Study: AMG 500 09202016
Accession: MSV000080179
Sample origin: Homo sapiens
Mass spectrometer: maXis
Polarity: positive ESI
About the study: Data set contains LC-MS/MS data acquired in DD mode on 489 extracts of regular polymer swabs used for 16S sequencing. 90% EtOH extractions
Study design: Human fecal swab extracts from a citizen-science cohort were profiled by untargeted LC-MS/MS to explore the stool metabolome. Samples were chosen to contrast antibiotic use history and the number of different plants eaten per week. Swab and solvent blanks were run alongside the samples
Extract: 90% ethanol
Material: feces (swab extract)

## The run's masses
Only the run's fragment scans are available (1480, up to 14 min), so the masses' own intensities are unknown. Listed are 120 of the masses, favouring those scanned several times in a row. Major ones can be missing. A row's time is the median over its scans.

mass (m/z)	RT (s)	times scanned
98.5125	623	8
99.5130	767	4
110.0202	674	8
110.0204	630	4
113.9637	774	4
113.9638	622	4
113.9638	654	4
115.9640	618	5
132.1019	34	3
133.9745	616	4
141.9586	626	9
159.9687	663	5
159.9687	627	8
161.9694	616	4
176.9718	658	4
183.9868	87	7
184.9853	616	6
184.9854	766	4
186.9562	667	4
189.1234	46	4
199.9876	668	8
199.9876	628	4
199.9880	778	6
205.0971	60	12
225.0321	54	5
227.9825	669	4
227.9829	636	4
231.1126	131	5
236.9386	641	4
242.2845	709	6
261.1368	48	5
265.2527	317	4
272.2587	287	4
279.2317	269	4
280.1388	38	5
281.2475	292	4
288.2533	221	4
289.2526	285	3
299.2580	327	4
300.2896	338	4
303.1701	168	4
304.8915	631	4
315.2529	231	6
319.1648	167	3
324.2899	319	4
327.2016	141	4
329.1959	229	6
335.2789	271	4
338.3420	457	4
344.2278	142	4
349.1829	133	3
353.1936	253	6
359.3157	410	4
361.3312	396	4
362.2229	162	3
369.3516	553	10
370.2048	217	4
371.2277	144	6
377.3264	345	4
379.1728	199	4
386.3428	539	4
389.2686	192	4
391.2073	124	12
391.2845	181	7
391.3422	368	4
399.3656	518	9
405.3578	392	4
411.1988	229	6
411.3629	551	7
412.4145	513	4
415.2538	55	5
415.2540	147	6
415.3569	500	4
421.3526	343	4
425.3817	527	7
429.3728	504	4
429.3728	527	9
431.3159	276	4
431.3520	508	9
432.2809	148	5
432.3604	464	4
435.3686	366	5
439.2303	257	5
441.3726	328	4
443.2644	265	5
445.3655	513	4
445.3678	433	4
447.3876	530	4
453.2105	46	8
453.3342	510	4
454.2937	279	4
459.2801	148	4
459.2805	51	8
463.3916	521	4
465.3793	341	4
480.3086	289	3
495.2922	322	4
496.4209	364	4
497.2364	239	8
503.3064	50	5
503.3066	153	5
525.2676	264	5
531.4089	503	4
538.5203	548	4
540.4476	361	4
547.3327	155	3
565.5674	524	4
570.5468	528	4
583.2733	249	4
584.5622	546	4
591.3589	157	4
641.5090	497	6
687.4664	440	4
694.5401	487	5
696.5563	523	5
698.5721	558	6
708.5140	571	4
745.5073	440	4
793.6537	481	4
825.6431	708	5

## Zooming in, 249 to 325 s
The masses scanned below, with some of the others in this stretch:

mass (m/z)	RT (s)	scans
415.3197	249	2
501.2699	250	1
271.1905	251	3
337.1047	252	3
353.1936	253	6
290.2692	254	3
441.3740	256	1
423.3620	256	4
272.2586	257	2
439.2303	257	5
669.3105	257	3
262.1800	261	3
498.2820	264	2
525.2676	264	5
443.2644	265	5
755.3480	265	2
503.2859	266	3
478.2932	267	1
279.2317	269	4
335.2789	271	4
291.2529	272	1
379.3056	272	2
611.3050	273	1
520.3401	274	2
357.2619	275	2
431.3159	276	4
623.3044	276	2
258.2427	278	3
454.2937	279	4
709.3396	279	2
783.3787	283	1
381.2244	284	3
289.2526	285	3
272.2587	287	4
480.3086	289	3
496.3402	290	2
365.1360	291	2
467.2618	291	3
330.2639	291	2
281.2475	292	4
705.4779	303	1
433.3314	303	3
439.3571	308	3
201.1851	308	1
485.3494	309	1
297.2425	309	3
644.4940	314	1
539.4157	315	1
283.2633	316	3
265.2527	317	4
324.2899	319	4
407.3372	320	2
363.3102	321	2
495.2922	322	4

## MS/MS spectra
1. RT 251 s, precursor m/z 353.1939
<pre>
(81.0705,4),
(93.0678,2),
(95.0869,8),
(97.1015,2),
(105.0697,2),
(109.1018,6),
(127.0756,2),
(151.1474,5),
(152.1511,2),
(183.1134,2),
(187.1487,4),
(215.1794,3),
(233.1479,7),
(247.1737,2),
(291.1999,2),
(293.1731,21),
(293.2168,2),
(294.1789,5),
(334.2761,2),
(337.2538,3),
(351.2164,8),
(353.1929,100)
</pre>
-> Neutral losses: C2H4O2 to 293.1731. Tentative composition C17H30NaO6+. A better scan would help confirm this.

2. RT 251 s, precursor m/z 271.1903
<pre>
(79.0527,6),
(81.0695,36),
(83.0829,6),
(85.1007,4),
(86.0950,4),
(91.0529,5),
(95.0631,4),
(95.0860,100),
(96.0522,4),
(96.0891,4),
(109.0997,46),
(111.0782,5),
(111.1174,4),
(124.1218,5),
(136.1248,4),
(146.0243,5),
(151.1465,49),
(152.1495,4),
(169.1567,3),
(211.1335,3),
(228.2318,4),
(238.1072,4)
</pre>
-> Composition C15H27O4+; not identified further. A better scan would help confirm this.

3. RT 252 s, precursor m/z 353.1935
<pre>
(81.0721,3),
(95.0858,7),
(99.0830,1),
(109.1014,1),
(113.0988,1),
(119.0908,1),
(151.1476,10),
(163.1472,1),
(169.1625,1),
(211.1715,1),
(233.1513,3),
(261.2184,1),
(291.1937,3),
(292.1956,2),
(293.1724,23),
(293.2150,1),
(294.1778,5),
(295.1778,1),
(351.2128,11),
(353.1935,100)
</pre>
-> Neutral losses: C2H4O2 to 293.1724. Tentative composition C17H30NaO6+. A better scan would help confirm this.

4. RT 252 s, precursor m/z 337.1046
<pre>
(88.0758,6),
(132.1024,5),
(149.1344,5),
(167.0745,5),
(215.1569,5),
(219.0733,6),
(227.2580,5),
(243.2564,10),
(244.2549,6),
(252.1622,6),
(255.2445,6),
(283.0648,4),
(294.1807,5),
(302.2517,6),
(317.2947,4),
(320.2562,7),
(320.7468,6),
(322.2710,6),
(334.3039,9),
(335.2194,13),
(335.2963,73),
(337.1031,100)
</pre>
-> Composition C18H18NaO5+; not identified further. Another ion of the same compound would help confirm this.

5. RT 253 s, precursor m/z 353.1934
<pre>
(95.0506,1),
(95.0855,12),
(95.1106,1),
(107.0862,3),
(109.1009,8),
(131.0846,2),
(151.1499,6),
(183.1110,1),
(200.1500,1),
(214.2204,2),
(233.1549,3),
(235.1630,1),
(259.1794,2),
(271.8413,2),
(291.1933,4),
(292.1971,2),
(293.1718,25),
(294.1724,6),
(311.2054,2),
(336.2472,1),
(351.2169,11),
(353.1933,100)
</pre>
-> Neutral losses: C2H4O2 to 293.1718. Tentative composition C17H30NaO6+. A better scan would help confirm this.

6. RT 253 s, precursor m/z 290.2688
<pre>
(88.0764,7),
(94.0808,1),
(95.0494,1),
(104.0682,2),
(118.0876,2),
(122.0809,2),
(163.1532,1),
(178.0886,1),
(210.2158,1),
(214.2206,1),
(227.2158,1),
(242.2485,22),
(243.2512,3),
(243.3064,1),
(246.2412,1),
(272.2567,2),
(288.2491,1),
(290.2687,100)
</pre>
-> Composition C16H36NO3+; not identified further. A better scan would help confirm this.

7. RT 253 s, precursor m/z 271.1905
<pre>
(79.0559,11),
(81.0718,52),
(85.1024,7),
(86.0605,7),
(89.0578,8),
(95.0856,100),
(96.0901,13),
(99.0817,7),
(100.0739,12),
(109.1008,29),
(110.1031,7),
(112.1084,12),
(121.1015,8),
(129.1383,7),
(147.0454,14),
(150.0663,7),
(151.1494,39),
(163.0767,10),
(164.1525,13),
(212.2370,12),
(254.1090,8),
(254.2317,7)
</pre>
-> Composition C15H27O4+; not identified further.

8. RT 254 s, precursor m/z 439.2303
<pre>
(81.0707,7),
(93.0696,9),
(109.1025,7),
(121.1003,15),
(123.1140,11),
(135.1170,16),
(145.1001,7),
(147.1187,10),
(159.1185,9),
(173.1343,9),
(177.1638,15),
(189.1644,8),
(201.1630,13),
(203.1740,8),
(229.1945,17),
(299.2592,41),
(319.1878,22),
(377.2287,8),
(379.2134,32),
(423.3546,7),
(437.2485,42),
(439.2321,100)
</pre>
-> Tentative composition C21H36NaO8+.

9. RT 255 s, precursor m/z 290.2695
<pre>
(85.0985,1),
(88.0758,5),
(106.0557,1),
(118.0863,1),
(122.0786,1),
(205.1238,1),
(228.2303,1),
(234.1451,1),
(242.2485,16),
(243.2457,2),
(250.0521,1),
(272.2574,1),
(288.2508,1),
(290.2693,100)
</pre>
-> Assigned ions: 242.2485 C15H32NO+, 118.0863 C5H12NO2+, 88.0758 C4H10NO+. C16H36NO3+; most likely C16H35NO3 as [M+H]+. No structure assigned. Class: Organonitrogen compounds.
Ranked candidates for C16H35NO3 [M+H]+:
  N,N-bis(2-hydroxyethyl)dodecan-1-amine oxide, CCCCCCCCCCCC[N+]([O-])(CCO)CCO: 0.46
  none of these: 0.54

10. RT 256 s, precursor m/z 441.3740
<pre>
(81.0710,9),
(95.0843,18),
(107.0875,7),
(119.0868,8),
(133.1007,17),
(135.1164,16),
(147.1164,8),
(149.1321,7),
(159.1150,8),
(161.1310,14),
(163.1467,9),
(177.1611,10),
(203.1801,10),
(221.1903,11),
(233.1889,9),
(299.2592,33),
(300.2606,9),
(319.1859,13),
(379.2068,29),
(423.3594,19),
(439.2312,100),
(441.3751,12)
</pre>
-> Fragment formulas: 221.1903 C15H25O+, 203.1801 C15H23+, 149.1321 C11H17+, 147.1164 C11H15+, 135.1164 C10H15+, 133.1007 C10H13+. Tentative composition C30H49O2+. Some main peaks are unassigned, so the spectrum may be mixed.

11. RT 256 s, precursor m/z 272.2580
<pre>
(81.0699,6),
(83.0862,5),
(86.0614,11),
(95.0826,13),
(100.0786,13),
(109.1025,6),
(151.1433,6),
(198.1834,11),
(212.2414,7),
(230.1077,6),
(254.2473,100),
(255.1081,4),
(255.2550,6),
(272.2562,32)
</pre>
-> Neutral losses: H2O to 254.2473. Tentative composition C16H34NO2+. A better scan would help confirm this.

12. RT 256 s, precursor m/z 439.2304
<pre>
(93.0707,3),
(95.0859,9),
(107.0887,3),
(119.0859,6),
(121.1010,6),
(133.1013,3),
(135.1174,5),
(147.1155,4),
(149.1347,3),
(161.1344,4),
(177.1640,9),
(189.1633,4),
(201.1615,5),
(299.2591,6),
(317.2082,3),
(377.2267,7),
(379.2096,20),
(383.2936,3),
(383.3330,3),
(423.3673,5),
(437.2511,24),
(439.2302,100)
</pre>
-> Neutral losses: C2H4O2 to 379.2096. Tentative composition C21H36NaO8+.

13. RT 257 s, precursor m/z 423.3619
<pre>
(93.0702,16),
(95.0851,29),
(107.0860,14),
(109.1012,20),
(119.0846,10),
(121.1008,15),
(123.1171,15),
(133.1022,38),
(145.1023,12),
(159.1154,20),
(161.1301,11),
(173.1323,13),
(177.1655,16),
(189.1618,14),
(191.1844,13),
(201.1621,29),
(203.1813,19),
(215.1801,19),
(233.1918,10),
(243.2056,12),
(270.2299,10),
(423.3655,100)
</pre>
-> Fragments with one fitting formula: 123.1171 C9H15+, 121.1008 C9H13+, 109.1012 C8H13+, 107.0860 C8H11+, 93.0702 C7H9+.

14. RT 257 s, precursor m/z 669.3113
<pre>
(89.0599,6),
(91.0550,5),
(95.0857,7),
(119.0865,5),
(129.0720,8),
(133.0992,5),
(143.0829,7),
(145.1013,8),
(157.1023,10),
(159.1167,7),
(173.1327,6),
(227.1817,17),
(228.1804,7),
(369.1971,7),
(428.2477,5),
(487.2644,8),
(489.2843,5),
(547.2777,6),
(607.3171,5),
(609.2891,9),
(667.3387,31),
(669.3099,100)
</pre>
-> Tentative composition C31H50NaO14+. A better scan would help confirm this.

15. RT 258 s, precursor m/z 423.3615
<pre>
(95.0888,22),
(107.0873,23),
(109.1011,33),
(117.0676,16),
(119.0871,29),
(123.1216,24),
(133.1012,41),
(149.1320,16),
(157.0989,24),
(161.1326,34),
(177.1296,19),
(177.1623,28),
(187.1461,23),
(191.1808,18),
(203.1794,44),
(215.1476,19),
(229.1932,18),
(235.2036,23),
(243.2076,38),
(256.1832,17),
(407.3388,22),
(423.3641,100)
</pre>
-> Assigned ions: 203.1794 C15H23+, 133.1012 C10H13+. Tentative composition C30H47O+. Some main peaks are unassigned, so the spectrum may be mixed.

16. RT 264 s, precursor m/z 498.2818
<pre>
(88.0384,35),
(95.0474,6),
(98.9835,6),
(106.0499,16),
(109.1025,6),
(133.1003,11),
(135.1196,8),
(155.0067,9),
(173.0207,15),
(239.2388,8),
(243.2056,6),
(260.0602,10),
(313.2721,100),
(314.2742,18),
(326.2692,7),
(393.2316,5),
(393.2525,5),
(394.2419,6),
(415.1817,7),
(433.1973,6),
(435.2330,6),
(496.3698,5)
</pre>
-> Composition C22H45NO9P+; not identified further.

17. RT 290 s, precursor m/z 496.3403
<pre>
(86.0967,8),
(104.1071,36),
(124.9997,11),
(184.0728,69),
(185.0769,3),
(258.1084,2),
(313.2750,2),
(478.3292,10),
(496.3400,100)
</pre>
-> Fragments are those of a lysophosphatidylcholine. Mass fits LPC 16:0, C24H50NO7P, as [M+H]+.

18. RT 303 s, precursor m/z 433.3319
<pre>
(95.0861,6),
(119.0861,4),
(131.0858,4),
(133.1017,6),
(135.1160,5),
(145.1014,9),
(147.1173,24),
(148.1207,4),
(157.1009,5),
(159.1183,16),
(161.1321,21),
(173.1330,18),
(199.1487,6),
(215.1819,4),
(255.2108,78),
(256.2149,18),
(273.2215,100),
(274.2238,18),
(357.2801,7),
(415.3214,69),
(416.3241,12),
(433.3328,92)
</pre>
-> Composition C27H45O4+; not identified further.

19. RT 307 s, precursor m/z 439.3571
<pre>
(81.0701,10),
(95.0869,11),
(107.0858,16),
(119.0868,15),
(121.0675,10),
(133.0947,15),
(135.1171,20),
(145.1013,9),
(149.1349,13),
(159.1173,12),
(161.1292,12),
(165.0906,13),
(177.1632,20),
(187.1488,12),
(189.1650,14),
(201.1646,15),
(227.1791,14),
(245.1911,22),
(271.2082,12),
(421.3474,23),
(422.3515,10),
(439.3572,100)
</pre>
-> Fragment formulas: 421.3474 C30H45O+, 245.1911 C17H25O+, 201.1646 C15H21+, 177.1632 C13H21+, 135.1171 C10H15+, 107.0858 C8H11+. Composition C30H47O2+; not identified further.

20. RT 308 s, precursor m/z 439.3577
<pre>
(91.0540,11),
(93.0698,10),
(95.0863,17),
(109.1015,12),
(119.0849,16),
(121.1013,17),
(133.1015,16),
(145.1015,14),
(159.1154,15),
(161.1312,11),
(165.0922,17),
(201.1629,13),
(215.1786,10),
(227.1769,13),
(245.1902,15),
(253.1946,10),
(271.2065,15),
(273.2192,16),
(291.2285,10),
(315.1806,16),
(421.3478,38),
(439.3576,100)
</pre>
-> Assigned product ions: 421.3478 C30H45O+, 133.1015 C10H13+, 121.1013 C9H13+, 95.0863 C7H11+. Composition C30H47O2+; not identified further.

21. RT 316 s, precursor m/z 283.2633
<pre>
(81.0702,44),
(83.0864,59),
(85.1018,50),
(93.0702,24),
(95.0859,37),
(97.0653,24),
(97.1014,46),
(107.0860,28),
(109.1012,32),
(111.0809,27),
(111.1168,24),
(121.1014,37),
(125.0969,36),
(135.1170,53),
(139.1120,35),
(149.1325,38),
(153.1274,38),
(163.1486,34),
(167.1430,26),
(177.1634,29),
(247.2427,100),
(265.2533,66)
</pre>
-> Fragment formulas: 265.2533 C18H33O+, 247.2427 C18H31+, 135.1170 C10H15+, 97.1014 C7H13+, 85.1018 C6H13+, 83.0864 C6H11+. Composition C18H35O2+; not identified further.

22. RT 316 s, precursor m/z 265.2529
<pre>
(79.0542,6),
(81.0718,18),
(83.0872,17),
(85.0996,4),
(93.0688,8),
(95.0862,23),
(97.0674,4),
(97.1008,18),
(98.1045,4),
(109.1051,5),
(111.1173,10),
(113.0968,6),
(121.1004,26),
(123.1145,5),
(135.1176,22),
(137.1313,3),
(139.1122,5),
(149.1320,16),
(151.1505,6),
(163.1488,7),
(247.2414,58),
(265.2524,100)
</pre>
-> Peaks explained: 247.2414 C18H31+, 121.1004 C9H13+. Composition C18H33O+; not identified further. Class: Fatty Acyls. May be an in-source fragment.

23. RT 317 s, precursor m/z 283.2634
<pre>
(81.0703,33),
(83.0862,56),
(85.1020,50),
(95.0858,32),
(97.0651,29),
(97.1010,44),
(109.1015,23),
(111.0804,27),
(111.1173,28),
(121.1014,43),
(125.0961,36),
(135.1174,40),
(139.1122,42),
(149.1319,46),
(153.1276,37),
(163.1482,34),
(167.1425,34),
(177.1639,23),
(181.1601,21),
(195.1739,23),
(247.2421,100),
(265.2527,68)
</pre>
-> Composition C18H35O2+; not identified further.

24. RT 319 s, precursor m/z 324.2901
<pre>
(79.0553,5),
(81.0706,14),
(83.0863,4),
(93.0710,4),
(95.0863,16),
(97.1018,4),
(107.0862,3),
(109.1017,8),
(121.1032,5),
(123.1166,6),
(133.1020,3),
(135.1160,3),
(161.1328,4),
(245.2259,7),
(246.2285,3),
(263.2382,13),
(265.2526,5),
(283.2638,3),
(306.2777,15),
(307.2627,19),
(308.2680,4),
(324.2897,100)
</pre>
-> Assigned product ions: 307.2627 C20H35O2+, 95.0863 C7H11+. Composition C20H38NO2+; not identified further.

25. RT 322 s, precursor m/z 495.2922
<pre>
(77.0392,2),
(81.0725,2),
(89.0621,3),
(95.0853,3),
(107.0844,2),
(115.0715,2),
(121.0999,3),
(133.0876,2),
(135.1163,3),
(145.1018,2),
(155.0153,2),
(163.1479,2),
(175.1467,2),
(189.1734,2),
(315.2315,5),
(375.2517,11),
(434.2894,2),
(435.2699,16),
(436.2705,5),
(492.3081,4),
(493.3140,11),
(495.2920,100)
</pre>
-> Assigned ions: 375.2517 C21H36NaO4+, 163.1479 C12H19+, 145.1018 C11H13+, 135.1163 C10H15+, 95.0853 C7H11+, 77.0392 C6H5+. Tentative composition C25H44NaO8+.

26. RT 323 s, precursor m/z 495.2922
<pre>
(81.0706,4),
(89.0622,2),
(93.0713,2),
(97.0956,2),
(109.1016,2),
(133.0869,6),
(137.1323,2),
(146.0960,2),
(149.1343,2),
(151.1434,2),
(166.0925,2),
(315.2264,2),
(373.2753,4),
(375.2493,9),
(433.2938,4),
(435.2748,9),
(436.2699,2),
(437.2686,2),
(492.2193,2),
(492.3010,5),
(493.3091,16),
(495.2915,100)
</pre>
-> Tentative composition C25H44NaO8+.

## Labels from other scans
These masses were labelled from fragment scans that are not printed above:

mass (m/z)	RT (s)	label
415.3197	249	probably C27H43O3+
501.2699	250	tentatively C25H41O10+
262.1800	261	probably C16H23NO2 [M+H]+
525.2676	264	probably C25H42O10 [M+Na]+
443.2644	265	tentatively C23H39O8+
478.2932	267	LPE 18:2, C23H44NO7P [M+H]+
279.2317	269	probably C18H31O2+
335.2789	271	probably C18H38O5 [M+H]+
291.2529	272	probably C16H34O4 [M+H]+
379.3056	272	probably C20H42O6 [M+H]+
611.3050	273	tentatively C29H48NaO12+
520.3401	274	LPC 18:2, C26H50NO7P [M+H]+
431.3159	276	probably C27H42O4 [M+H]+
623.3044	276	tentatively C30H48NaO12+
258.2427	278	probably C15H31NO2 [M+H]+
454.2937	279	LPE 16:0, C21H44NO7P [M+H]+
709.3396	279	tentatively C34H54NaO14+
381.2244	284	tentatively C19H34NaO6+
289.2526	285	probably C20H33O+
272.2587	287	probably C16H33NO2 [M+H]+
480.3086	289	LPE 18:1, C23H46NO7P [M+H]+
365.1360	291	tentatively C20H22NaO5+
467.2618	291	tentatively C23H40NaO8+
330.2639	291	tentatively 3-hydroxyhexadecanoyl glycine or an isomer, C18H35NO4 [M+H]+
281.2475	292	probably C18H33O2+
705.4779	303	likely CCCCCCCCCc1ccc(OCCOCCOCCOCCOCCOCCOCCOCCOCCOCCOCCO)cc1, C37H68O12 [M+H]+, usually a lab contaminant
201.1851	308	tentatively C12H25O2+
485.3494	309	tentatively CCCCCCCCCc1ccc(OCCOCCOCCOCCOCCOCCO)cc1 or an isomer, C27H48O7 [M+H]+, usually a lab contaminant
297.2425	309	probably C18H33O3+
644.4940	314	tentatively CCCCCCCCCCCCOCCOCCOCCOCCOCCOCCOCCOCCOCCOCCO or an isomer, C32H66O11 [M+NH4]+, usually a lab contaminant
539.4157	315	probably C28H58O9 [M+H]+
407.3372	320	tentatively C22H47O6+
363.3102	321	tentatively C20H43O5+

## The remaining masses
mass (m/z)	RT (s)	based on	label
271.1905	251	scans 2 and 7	probably C15H27O4+
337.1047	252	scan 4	probably C18H18NaO5+
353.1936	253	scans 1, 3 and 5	tentatively C17H30NaO6+
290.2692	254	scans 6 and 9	probably C16H35NO3 [M+H]+
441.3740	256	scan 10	tentatively C30H49O2+ (the spectrum may be mixed)
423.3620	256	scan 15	tentatively C30H47O+ (the spectrum may be mixed)
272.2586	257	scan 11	tentatively C16H34NO2+
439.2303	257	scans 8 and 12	tentatively C21H36NaO8+
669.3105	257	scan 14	tentatively C31H50NaO14+
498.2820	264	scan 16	probably C22H45NO9P+
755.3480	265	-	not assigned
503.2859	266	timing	probably [M+H]+ of the molecule that gives 525.2676 (C25H42O10)
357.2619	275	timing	probably [M+Na]+ of the molecule that gives 335.2789 (C18H38O5)
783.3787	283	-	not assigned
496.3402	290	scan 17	LPC 16:0, C24H50NO7P [M+H]+
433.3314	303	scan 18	C27H45O4+
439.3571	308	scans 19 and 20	C30H47O2+
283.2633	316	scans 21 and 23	C18H35O2+
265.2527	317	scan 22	C18H33O+
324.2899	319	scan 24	C20H38NO2+
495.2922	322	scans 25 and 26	tentatively C25H44NaO8+

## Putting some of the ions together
- At 264 s, 2 masses probably come from one molecule, C25H42O10: 525.2676 [M+Na]+ and 503.2859 [M+H]+.
- At 271 s, 2 masses probably come from one molecule, C18H38O5: 335.2789 [M+H]+ and 357.2619 [M+Na]+.